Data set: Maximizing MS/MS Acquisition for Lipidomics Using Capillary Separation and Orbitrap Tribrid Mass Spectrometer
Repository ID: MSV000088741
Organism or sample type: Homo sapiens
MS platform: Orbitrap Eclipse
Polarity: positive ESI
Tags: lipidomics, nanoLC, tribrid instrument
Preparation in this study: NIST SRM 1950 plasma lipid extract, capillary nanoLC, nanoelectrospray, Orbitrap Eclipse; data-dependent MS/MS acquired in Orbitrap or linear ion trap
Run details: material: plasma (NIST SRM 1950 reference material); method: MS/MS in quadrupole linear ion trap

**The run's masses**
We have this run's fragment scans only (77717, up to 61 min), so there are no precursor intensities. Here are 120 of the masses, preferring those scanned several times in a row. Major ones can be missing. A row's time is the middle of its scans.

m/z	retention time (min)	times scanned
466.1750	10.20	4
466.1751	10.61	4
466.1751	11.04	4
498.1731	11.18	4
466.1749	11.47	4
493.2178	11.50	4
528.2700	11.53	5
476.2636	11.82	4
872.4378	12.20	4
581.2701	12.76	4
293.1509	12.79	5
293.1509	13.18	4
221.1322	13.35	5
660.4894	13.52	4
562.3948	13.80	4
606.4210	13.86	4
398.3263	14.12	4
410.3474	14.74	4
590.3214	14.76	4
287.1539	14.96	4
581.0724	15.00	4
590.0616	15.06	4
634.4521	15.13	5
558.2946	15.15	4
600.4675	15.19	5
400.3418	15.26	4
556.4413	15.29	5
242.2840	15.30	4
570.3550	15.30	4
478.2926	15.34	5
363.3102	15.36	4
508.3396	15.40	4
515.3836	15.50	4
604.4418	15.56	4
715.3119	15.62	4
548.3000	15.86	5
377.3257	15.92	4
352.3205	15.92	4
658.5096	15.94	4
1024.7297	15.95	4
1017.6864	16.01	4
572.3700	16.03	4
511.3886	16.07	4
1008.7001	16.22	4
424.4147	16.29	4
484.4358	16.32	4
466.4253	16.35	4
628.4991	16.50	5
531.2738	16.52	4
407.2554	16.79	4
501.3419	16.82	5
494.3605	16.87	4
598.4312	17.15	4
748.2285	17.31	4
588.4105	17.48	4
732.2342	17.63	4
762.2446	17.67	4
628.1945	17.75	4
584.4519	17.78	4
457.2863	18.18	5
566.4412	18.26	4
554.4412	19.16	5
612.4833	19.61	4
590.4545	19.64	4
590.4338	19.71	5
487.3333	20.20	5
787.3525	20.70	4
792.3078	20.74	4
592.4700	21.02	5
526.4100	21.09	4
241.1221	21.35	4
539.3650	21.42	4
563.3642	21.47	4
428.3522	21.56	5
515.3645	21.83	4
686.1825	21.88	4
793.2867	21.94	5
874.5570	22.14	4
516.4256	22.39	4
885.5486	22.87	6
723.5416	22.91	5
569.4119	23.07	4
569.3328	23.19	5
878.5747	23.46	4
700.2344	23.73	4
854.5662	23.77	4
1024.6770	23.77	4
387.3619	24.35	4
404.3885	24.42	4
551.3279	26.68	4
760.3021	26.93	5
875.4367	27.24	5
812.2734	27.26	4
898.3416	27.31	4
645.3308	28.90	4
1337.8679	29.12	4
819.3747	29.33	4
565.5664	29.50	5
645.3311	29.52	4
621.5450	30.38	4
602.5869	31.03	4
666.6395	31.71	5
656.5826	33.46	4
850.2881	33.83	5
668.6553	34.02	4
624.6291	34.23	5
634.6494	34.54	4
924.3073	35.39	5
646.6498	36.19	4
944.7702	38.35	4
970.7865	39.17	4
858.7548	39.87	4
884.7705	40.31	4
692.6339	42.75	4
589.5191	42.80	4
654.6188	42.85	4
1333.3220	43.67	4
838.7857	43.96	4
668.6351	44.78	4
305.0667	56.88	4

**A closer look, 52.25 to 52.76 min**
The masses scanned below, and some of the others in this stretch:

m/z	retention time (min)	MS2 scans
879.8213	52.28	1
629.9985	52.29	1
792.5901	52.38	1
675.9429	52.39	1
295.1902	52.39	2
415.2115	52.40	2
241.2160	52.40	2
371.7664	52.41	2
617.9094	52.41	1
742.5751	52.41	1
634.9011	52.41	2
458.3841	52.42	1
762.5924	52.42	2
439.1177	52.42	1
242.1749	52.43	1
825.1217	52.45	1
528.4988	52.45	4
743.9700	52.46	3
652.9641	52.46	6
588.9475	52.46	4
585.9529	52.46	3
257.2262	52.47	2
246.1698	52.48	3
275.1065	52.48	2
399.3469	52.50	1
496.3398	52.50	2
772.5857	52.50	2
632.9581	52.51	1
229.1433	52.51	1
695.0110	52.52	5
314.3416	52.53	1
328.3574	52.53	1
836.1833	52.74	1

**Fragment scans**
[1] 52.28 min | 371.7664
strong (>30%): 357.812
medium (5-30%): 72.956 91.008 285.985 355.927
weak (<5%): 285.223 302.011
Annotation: Likely inorganic or metal-containing ion. Confidence 0.65.

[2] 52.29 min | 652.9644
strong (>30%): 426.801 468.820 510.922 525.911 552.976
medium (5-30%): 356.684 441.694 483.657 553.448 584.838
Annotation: Likely inorganic or metal-containing ion. Confidence 0.65.

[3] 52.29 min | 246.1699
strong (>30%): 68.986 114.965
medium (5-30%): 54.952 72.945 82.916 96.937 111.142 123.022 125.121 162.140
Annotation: Ion formula probably C12H24NO4+. Much of the strong signal is not assigned to this ion.

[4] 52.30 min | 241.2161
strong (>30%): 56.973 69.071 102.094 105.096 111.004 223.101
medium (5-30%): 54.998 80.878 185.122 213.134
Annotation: Ion formula probably C15H29O2+. Much of the strong signal is not assigned to this ion.

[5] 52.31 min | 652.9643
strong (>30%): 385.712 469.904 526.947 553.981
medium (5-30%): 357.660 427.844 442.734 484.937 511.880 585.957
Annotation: Likely inorganic or metal-containing ion. Confidence 0.65.

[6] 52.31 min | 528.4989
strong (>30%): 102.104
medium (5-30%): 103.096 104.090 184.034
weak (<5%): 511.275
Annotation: Ranked ion formulas (unconfirmed): C32H66NO4+, score 0.20.

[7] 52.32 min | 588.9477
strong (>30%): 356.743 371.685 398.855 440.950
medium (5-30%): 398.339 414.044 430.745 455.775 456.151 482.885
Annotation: Likely inorganic or metal-containing ion. Confidence 0.65.

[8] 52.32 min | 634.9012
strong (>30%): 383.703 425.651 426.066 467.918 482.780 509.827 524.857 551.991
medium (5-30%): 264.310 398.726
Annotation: Likely inorganic or metal-containing ion. Confidence 0.65.

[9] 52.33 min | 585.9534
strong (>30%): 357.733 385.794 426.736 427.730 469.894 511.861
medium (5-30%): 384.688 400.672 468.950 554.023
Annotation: Likely inorganic or metal-containing ion. Confidence 0.65.

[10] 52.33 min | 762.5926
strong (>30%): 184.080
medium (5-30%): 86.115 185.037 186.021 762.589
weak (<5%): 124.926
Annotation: Ion formula probably C42H83NO8P+. The selected precursor is its M+2 isotope peak.

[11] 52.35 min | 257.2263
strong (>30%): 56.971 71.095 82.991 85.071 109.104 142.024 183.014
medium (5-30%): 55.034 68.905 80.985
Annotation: Unassigned.

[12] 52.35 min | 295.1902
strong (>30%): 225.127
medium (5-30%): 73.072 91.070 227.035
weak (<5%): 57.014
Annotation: Likely siloxane background ion. A better scan would help confirm this. Confidence 0.93.

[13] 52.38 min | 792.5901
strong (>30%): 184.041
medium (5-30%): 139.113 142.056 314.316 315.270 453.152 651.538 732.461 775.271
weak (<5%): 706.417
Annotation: Ion formula probably C46H83NO7P+.

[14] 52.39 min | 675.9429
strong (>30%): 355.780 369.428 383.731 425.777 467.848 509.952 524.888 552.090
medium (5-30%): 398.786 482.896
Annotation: Likely inorganic or metal-containing ion. Confidence 0.65.

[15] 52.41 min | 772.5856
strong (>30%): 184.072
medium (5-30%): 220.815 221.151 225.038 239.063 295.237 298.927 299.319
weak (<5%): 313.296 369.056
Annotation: Ion formula probably C43H83NO8P+. Confidence 0.81. Class: Glycerophospholipids.
Fragment ions:
- m/z 184.072 C5H15NO4P+

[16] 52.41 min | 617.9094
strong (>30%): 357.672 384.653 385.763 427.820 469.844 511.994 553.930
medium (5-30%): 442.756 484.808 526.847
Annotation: Likely inorganic or metal-containing ion. Confidence 0.65.

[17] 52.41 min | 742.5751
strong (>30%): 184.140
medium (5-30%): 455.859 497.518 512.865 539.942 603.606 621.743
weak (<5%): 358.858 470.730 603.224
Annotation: Ion formula probably C42H81NO7P+. Much of the strong signal is not assigned to this ion.

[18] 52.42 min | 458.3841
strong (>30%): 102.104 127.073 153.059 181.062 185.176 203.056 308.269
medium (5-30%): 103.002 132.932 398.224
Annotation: Ion formula probably C26H52NO5+.

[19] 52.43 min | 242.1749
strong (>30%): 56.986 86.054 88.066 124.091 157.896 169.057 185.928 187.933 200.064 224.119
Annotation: No confident match or formula.

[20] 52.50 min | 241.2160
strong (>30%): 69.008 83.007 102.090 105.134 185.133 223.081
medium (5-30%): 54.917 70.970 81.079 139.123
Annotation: No confident match or formula.

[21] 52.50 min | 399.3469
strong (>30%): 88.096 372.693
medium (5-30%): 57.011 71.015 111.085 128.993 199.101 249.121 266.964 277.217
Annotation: Ion formula probably C24H47O4+. Much of the strong signal is not assigned to this ion.

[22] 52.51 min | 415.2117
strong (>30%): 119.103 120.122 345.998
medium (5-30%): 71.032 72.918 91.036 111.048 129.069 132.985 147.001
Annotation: Ion formula probably C24H31O6+. A better scan would help confirm this. Much of the strong signal is not assigned to this ion.

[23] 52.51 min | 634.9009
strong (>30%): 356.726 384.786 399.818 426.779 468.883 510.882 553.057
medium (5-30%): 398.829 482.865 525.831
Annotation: Likely inorganic or metal-containing ion. Confidence 0.65.

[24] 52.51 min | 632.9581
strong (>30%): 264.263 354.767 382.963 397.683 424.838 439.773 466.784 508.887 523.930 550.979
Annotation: Likely inorganic or metal-containing ion. Confidence 0.65.

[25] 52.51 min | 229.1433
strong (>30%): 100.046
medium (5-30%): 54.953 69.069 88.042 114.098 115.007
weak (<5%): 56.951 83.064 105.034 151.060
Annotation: Ion formula probably C12H21O4+. This ion alone may not settle the call. Much of the strong signal is not assigned to this ion.

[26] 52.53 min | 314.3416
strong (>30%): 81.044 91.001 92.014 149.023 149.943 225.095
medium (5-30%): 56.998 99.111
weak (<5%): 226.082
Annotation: Ion formula probably C20H44NO+. Much of the strong signal is not assigned to this ion.

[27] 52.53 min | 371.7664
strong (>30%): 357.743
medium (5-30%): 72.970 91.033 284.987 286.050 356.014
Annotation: Likely inorganic or metal-containing ion. Confidence 0.65.

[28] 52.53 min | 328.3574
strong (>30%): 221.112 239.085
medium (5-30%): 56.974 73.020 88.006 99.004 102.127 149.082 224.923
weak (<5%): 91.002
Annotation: No annotation.

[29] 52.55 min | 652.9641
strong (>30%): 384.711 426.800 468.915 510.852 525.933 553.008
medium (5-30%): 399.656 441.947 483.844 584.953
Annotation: Likely inorganic or metal-containing ion. Confidence 0.65.

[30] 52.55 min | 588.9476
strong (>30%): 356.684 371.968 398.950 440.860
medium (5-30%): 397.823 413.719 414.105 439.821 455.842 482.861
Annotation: Likely inorganic or metal-containing ion. Confidence 0.65.

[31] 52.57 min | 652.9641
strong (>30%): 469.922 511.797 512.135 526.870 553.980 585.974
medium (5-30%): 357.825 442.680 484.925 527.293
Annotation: Likely inorganic or metal-containing ion. Confidence 0.65.

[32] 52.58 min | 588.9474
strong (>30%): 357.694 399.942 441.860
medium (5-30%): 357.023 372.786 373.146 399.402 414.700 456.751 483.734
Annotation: Likely inorganic or metal-containing ion. Confidence 0.65.

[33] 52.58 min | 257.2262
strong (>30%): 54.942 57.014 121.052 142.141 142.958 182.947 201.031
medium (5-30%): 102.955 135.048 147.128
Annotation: Unassigned.

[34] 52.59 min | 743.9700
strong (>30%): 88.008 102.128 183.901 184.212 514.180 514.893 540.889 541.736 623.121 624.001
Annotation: Neutral losses: C8H13NO5 to 540.889.

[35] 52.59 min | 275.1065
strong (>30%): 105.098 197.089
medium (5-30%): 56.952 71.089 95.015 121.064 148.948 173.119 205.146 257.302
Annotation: Unassigned.

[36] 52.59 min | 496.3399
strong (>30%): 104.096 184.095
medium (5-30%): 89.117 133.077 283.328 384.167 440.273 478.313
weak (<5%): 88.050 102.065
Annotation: Ion formula probably C24H51NO7P+. A better scan would help confirm this.

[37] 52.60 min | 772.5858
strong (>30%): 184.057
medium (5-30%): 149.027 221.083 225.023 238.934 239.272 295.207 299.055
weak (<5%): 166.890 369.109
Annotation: Ion formula probably C43H83NO8P+. A better scan would help confirm this.

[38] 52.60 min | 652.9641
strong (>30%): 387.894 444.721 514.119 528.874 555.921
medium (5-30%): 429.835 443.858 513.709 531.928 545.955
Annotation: Likely inorganic or metal-containing ion. Confidence 0.65.

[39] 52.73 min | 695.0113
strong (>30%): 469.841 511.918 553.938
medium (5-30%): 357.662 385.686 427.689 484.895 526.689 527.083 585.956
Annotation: Likely inorganic or metal-containing ion. Confidence 0.65.

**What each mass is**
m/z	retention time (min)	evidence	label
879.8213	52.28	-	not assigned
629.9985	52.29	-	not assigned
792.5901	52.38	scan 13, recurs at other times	tentatively C46H83NO7P+ (perhaps background, or a peak's tail)
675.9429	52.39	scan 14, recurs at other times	probably an inorganic or metal-containing ion (perhaps background, or a peak's tail)
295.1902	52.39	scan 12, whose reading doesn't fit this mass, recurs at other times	not assigned (perhaps background, or a peak's tail)
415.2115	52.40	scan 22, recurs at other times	tentatively C24H31O6+ (the spectrum may be mixed) (perhaps background, or a peak's tail)
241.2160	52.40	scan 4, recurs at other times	tentatively C15H29O2+ (the spectrum may be mixed) (perhaps background, or a peak's tail)
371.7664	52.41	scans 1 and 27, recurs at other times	probably an inorganic or metal-containing ion (perhaps background, or a peak's tail)
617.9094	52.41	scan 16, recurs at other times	probably an inorganic or metal-containing ion (perhaps background, or a peak's tail)
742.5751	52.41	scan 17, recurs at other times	tentatively C42H81NO7P+ (the spectrum may be mixed) (perhaps background, or a peak's tail)
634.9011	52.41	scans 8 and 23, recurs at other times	probably an inorganic or metal-containing ion (perhaps background, or a peak's tail)
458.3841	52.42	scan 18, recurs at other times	tentatively C26H52NO5+ (perhaps background, or a peak's tail)
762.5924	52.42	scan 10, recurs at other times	perhaps an isotope peak of C42H83NO8P+ (perhaps background, or a peak's tail)
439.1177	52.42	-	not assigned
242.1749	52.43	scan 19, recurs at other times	not assigned (perhaps background, or a peak's tail)
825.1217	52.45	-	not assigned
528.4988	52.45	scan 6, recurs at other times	not assigned (perhaps background, or a peak's tail)
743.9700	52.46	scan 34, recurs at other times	not assigned (perhaps background, or a peak's tail)
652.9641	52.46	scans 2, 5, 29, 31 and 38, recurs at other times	probably an inorganic or metal-containing ion (perhaps background, or a peak's tail)
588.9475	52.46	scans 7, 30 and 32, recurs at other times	probably an inorganic or metal-containing ion (perhaps background, or a peak's tail)
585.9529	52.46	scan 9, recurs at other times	probably an inorganic or metal-containing ion (perhaps background, or a peak's tail)
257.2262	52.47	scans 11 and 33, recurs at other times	not assigned (perhaps background, or a peak's tail)
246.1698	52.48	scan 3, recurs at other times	tentatively C12H24NO4+ (the spectrum may be mixed) (perhaps background, or a peak's tail)
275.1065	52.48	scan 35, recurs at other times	not assigned (perhaps background, or a peak's tail)
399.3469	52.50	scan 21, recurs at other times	tentatively C24H47O4+ (the spectrum may be mixed) (perhaps background, or a peak's tail)
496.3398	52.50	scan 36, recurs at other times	tentatively C24H51NO7P+ (perhaps background, or a peak's tail)
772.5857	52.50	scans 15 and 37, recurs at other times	tentatively C43H83NO8P+ (perhaps background, or a peak's tail)
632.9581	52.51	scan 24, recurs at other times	probably an inorganic or metal-containing ion (perhaps background, or a peak's tail)
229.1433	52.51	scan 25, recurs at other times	tentatively C12H21O4+ (the spectrum may be mixed) (perhaps background, or a peak's tail)
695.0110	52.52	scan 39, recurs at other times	probably an inorganic or metal-containing ion (perhaps background, or a peak's tail)
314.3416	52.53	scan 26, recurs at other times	tentatively C20H44NO+ (the spectrum may be mixed) (perhaps background, or a peak's tail)
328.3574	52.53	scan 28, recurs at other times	not assigned (perhaps background, or a peak's tail)
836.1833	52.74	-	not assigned